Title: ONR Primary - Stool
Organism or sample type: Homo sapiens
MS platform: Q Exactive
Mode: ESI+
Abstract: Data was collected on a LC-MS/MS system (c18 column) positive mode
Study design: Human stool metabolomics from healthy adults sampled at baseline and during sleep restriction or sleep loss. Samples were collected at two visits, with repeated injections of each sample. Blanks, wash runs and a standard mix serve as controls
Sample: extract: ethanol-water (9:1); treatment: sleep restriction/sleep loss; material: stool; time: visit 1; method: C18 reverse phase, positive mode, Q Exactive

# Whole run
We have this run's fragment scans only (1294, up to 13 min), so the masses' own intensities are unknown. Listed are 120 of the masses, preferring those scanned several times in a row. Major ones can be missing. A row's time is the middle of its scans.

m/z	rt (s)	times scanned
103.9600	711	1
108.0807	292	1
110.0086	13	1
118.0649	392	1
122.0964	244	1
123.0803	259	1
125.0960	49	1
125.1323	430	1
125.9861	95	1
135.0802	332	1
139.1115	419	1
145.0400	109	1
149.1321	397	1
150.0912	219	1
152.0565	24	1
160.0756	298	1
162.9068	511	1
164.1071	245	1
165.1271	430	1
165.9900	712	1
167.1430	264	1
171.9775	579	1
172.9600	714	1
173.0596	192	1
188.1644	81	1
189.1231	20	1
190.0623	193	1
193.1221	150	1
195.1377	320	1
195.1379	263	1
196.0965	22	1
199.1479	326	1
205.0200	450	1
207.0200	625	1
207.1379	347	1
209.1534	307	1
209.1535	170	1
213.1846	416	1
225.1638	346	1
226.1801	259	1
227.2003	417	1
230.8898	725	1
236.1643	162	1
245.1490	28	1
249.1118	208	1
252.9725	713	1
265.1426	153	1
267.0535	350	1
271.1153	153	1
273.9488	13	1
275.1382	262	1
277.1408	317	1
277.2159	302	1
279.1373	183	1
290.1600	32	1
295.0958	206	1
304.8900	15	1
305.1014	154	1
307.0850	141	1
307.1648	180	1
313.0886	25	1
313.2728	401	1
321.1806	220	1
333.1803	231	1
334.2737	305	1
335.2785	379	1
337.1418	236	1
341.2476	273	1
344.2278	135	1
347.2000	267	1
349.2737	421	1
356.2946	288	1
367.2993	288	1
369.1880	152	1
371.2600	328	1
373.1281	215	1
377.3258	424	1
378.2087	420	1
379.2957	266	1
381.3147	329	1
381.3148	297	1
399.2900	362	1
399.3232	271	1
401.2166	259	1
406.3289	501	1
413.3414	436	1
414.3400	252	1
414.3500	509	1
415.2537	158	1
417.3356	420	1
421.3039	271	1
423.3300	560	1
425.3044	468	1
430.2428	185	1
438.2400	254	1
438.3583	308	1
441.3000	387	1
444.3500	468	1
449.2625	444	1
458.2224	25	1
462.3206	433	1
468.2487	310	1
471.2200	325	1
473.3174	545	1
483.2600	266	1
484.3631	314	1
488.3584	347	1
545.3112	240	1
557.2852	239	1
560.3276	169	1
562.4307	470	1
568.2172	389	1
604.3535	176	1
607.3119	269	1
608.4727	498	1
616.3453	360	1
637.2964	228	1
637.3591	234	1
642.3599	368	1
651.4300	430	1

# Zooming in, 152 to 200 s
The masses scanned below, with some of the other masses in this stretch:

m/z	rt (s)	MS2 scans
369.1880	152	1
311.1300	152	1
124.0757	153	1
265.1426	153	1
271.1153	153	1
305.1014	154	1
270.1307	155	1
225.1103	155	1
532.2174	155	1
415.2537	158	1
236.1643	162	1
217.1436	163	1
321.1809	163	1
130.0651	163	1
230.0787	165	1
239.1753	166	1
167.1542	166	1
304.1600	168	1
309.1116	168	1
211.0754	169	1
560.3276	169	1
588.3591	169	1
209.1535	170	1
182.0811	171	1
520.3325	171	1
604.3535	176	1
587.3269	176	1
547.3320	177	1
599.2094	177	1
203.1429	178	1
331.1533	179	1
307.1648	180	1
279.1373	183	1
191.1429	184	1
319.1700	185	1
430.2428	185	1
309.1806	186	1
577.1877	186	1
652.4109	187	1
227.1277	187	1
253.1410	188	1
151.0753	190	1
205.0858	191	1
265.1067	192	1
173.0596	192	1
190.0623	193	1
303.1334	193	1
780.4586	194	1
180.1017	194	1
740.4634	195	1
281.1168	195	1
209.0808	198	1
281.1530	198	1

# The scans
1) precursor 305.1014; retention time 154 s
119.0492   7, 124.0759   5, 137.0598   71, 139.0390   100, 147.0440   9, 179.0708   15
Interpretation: Tentatively Symplocosidin, COc1cc(C2Oc3cc(O)cc(O)c3CC2O)ccc1O (C16H16O6, [M+H]+). (p = 0.58). Class: Flavonoids.
Peak assignments: 179.0708 C10H11O3+ loss of C6H6O3 | 147.0440 C9H7O2+ loss of C7H10O4 | 139.0390 C7H7O3+ loss of C9H10O3 | 137.0598 C8H9O2+ loss of C8H8O4 | 119.0492 C8H7O+ loss of C8H10O5
Structure candidates for C16H16O6 [M+H]+, most likely first: Symplocosidin, COc1cc(C2Oc3cc(O)cc(O)c3CC2O)ccc1O 58% | 4'-O-Methylcatechin, COc1ccc(C2Oc3cc(O)cc(O)c3CC2O)cc1O 10% | other 32%

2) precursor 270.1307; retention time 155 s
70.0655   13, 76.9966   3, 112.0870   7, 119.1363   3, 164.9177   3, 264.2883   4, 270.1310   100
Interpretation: Ion formula C11H21NNaO5+; adduct and structure open. Another ion of the same compound would help confirm this.

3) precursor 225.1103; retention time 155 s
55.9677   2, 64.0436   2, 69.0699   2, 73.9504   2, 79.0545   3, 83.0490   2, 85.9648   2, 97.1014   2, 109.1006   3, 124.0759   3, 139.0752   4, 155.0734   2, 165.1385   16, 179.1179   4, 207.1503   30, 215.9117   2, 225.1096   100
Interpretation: Fragments with one fitting formula: 97.1014 C7H13+, 83.0490 C5H7O+, 69.0699 C5H9+. Formula: undetermined. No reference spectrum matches.

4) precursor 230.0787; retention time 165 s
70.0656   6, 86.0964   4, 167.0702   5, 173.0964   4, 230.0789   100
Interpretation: Tentative composition C11H13NNaO3+. (p = 0.62).
Peak assignments: 230.0789 precursor | 167.0702 C9H11O3+ loss of C2H2NNa | 70.0656 C4H8N+ loss of C7H5NaO3

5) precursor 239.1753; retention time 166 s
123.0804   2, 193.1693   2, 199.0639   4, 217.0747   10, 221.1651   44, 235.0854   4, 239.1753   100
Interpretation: C13H23N2O2+; most likely C13H22N2O2 as [M+H]+. No structure assigned. (p = 0.75).
Peak assignments: 239.1753 precursor | 221.1651 C13H21N2O+ loss of H2O | 193.1693 C12H21N2+ loss of CH2O2 | 123.0804 C8H11O+ loss of C5H12N2O
Structure candidates for C13H22N2O2 [M+H]+, most likely first: 10-(1H-imidazol-5-yl)decanoic acid, O=C(O)CCCCCCCCCc1cnc[nH]1 24% | 9-(1-methylimidazol-2-yl)nonanoic acid, Cn1ccnc1CCCCCCCCC(=O)O 3% | other 73%

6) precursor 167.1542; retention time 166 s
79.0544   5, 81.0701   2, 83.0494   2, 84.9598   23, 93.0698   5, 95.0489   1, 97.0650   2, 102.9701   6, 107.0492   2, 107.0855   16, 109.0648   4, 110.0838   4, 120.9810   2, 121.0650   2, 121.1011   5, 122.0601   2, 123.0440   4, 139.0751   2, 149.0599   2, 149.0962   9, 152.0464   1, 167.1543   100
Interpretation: Tentative composition C10H19N2+. This spectrum alone may not be enough to confirm it.

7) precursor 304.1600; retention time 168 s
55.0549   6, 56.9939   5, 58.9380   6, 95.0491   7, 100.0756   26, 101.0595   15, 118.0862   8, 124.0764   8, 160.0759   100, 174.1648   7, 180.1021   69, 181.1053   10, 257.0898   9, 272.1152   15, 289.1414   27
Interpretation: Fragments with one fitting formula: 101.0595 C5H9O2+, 100.0756 C5H10NO+, 95.0491 C6H7O+. Formula: undetermined. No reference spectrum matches.

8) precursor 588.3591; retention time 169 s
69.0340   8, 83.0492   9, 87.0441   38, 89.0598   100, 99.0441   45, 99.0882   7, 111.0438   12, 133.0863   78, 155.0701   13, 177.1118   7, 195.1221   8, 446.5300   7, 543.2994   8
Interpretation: C26H54NO13+; most likely C26H50O13 as [M+NH4]+. No structure assigned. (p = 0.85).
Peak assignments: 543.2994 C24H47O13+ loss of C2H7N | 195.1221 C8H19O5+ | 177.1118 C8H17O4+ | 155.0701 C8H11O3+ | 133.0863 C6H13O3+ | 111.0438 C6H7O2+ | 99.0441 C5H7O2+ | 89.0598 C4H9O2+ | 87.0441 C4H7O2+ | 83.0492 C5H7O+ | 69.0340 C4H5O+

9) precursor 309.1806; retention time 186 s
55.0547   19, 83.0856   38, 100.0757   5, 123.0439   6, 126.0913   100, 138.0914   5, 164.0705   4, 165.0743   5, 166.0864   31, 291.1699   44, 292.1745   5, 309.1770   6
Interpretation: Tentative composition C16H25N2O4+. Another ion of the same compound would help confirm this. (p = 0.59).
Peak assignments: 291.1699 C16H23N2O3+ loss of H2O | 166.0864 C9H12NO2+ loss of C7H13NO2 | 164.0705 C9H10NO2+ loss of C7H15NO2 | 138.0914 C8H12NO+ loss of C8H13NO3 | 126.0913 C7H12NO+ loss of C9H13NO3 | 123.0439 C7H7O2+ loss of C9H18N2O2 | 100.0757 C5H10NO+ | 83.0856 C6H11+ | 55.0547 C4H7+

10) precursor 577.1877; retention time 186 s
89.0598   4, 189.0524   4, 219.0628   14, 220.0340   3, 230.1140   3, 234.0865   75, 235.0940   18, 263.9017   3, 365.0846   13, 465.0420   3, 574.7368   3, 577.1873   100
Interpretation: C26H34NaO13+; most likely C26H34O13 as [M+Na]+. No structure assigned. (p = 0.96).
Peak assignments: 577.1873 precursor | 365.0846 C15H18NaO9+ | 235.0940 C11H16NaO4+ | 234.0865 C11H15NaO4+• | 219.0628 C10H12NaO4+ | 189.0524 C9H10NaO3+ | 89.0598 C4H9O2+
Structure candidates for C26H34O13 [M+Na]+, most likely first: COc1cc(C(=O)OCC2OC(Oc3c(OC)cc(CCCO)cc3OC)C(O)C(O)C2O)cc(OC)c1O (in silico) 20% | other 80%

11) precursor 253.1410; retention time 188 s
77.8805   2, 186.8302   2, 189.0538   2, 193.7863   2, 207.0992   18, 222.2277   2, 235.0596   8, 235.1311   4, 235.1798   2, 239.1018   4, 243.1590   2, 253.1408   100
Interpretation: Tentative composition C12H22NaO4+. (p = 0.81).
Peak assignments: 253.1408 precursor | 235.1311 C12H20NaO3+ loss of H2O | 207.0992 C10H16NaO3+ loss of C2H6O

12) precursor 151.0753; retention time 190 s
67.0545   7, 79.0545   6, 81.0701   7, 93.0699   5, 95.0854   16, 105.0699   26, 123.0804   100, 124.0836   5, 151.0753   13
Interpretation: Ion formula C9H11O2+; adduct and structure open. (p = 1.00).
Peak assignments: 151.0753 precursor | 123.0804 C8H11O+ loss of CO | 105.0699 C8H9+ loss of CH2O2 | 95.0854 C7H11+ loss of C2O2 | 93.0699 C7H9+ loss of C2H2O2 | 81.0701 C6H9+ loss of C3H2O2 | 79.0545 C6H7+ loss of C3H4O2 | 67.0545 C5H7+ loss of C4H4O2

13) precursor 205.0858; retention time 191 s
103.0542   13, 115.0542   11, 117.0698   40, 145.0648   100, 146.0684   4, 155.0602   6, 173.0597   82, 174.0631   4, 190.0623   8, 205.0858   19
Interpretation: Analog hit: Sinapyl alcohol | COc1cc(C=CCO)cc(OC)c1O | [M+H-H2O]+ | delta +12.0000 | +C. That gives C12H13O3+.
Peak assignments: 205.0858 precursor | 173.0597 C11H9O2+ loss of CH4O | 145.0648 C10H9O+ loss of C2H4O2 | 117.0698 C9H9+ loss of C3H4O3 | 115.0542 C9H7+ loss of C3H6O3 | 103.0542 C8H7+ loss of C4H6O3

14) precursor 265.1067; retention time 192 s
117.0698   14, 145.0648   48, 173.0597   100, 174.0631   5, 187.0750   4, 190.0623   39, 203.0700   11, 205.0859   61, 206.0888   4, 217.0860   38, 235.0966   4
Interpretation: Ion formula C14H17O5+; adduct and structure open. (p = 1.00).
Peak assignments: 235.0966 C13H15O4+ loss of CH2O | 217.0860 C13H13O3+ loss of CH4O2 | 205.0859 C12H13O3+ loss of C2H4O2 | 203.0700 C12H11O3+ loss of C2H6O2 | 190.0623 C11H10O3+• | 187.0750 C12H11O2+ loss of C2H6O3 | 173.0597 C11H9O2+ loss of C3H8O3 | 145.0648 C10H9O+ loss of C4H8O4 | 117.0698 C9H9+ loss of C5H8O5

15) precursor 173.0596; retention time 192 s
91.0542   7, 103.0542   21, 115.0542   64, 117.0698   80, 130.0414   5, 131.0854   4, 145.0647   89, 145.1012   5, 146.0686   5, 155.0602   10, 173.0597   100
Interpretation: Ion formula C11H9O2+; adduct and structure open. (p = 1.00).
Peak assignments: 173.0597 precursor | 145.0647 C10H9O+ loss of CO | 117.0698 C9H9+ loss of C2O2 | 115.0542 C9H7+ loss of C2H2O2 | 103.0542 C8H7+ loss of C3H2O2 | 91.0542 C7H7+ loss of C4H2O2

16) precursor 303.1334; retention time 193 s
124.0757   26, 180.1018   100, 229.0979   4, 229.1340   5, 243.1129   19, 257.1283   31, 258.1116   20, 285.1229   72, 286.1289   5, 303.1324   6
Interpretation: C16H19N2O4+; most likely C16H18N2O4 as [M+H]+. No structure assigned. (p = 0.90).
Peak assignments: 303.1324 precursor | 285.1229 C16H17N2O3+ loss of H2O | 258.1116 C15H16NO3+ loss of CH3NO | 257.1283 C15H17N2O2+ loss of CH2O2 | 243.1129 C14H15N2O2+ loss of C2H4O2 | 229.1340 C14H17N2O+ loss of C2H2O3 | 229.0979 C13H13N2O2+ loss of C3H6O2 | 180.1018 C10H14NO2+ loss of C6H5NO2 | 124.0757 C7H10NO+ loss of C9H9NO3
Structure candidates for C16H18N2O4 [M+H]+, most likely first: C=CC1=C(C)C(=CC2=C(C)C(CCC(=O)O)C(=O)N2)NC1=O 17% | other 83%

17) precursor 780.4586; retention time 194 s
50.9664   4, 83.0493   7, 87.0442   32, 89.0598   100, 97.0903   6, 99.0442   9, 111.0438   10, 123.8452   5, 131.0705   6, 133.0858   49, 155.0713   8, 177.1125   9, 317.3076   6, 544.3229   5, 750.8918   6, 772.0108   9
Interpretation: Fragments with one fitting formula: 133.0858 C6H13O3+, 131.0705 C6H11O3+, 111.0438 C6H7O2+, 99.0442 C5H7O2+, 89.0598 C4H9O2+, 87.0442 C4H7O2+, 83.0493 C5H7O+. Formula: undetermined. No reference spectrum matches.

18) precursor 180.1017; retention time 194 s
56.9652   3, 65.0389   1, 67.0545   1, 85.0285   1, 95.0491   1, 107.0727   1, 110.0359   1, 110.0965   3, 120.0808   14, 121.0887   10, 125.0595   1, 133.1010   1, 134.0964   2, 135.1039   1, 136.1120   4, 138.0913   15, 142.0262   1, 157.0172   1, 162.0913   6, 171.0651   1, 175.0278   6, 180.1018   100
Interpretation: Ion formula C10H14NO2+; adduct and structure open. (p = 0.96).
Peak assignments: 180.1018 precursor | 162.0913 C10H12NO+ loss of H2O | 138.0913 C8H12NO+ loss of C2H2O | 136.1120 C9H14N+ loss of CO2 | 134.0964 C9H12N+ loss of CH2O2 | 125.0595 C7H9O2+ loss of C3H5N | 121.0887 C8H11N+• | 120.0808 C8H10N+ loss of C2H4O2 | 110.0965 C7H12N+ loss of C3H2O2 | 95.0491 C6H7O+ loss of C4H7NO | 85.0285 C4H5O2+ loss of C6H9N | 67.0545 C5H7+ loss of C5H7NO2 | 65.0389 C5H5+ loss of C5H9NO2

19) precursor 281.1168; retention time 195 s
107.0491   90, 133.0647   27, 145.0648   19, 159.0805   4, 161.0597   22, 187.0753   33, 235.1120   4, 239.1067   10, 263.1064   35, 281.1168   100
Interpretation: Ion formula C18H17O3+; adduct and structure open. (p = 1.00).
Peak assignments: 281.1168 precursor | 263.1064 C18H15O2+ loss of H2O | 239.1067 C16H15O2+ loss of C2H2O | 235.1120 C17H15O+ loss of CH2O2 | 187.0753 C12H11O2+ loss of C6H6O | 161.0597 C10H9O2+ loss of C8H8O | 159.0805 C11H11O+ loss of C7H6O2 | 145.0648 C10H9O+ loss of C8H8O2 | 133.0647 C9H9O+ loss of C9H8O2 | 107.0491 C7H7O+ loss of C11H10O2

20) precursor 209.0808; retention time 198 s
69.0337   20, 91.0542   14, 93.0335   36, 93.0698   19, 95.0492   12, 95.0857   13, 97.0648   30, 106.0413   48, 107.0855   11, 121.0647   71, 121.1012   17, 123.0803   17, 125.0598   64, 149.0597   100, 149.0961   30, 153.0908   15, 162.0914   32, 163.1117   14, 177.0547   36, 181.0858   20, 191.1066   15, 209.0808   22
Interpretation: Ion formula C11H13O4+; adduct and structure open. (p = 1.00).
Peak assignments: 209.0808 precursor | 181.0858 C10H13O3+ loss of CO | 177.0547 C10H9O3+ loss of CH4O | 153.0908 C9H13O2+ loss of C2O2 | 149.0597 C9H9O2+ loss of C2H4O2 | 125.0598 C7H9O2+ loss of C4H4O2 | 123.0803 C8H11O+ loss of C3H2O3 | 121.1012 C9H13+ loss of C2O4 | 121.0647 C8H9O+ loss of C3H4O3 | 107.0855 C8H11+ loss of C3H2O4 | 106.0413 C7H6O+• | 97.0648 C6H9O+ loss of C5H4O3 | 95.0857 C7H11+ loss of C4H2O4 | 95.0492 C6H7O+ loss of C5H6O3 | 93.0698 C7H9+ loss of C4H4O4 | 93.0335 C6H5O+ loss of C5H8O3 | 91.0542 C7H7+ loss of C4H6O4 | 69.0337 C4H5O+ loss of C7H8O3

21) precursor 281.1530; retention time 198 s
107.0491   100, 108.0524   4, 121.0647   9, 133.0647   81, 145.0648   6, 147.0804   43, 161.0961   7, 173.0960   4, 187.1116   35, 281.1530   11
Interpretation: Ion formula C19H21O2+; adduct and structure open. (p = 0.98).
Peak assignments: 281.1530 precursor | 187.1116 C13H15O+ loss of C6H6O | 173.0960 C12H13O+ loss of C7H8O | 161.0961 C11H13O+ loss of C8H8O | 147.0804 C10H11O+ loss of C9H10O | 145.0648 C10H9O+ loss of C9H12O | 133.0647 C9H9O+ loss of C10H12O | 121.0647 C8H9O+ loss of C11H12O | 107.0491 C7H7O+ loss of C12H14O

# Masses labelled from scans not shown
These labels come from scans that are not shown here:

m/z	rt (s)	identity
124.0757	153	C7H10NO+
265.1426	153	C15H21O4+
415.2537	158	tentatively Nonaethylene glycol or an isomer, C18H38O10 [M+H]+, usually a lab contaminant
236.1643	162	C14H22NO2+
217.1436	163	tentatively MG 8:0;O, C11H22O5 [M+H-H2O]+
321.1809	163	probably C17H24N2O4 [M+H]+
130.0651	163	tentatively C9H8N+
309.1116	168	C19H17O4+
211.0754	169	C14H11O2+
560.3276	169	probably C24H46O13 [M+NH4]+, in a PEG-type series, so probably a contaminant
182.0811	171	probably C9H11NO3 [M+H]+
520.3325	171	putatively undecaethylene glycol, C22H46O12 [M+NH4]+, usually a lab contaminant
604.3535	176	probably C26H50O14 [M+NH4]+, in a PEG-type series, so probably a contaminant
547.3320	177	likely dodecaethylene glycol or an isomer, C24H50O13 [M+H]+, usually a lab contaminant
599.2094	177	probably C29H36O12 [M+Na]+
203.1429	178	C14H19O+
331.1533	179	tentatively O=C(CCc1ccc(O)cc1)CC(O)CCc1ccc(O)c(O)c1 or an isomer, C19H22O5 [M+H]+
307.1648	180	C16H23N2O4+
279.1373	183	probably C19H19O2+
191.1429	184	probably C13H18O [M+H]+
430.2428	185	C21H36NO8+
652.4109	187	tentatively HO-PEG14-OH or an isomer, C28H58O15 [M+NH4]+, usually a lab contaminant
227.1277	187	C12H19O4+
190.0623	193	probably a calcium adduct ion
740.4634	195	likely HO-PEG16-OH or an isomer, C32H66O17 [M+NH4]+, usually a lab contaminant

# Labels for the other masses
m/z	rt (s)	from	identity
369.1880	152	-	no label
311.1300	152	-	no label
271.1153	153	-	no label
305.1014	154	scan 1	tentatively Symplocosidin, C16H16O6 [M+H]+
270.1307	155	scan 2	probably C11H21NNaO5+
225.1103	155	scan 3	no label
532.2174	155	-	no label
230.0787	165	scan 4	tentatively C11H13NNaO3+
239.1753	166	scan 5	probably C13H22N2O2 [M+H]+
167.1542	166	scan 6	tentatively C10H19N2+
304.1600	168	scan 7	no label
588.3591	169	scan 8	probably C26H50O13 [M+NH4]+
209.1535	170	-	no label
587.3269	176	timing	probably [M+H]+ of the molecule that gives 604.3535 (C26H50O14), in a PEG-type series, so probably a contaminant
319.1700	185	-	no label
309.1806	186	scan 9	tentatively C16H25N2O4+
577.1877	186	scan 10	probably C26H34O13 [M+Na]+
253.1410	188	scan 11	tentatively C12H22NaO4+
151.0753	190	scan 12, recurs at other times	C9H11O2+ (perhaps background, or a peak's tail)
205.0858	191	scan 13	C12H13O3+
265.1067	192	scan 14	C14H17O5+
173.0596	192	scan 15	C11H9O2+
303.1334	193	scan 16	probably C16H18N2O4 [M+H]+
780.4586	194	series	probably a PEG-type polymer or detergent, one of a series with steps of C2H4O
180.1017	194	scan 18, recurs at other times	C10H14NO2+ (perhaps background, or a peak's tail)
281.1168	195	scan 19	C18H17O3+
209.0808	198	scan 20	C11H13O4+
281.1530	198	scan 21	C19H21O2+

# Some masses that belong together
- At 176 s, 2 masses probably come from one molecule, C26H50O14, in a PEG-type series, so probably a contaminant: 604.3535 [M+NH4]+ and 587.3269 [M+H]+.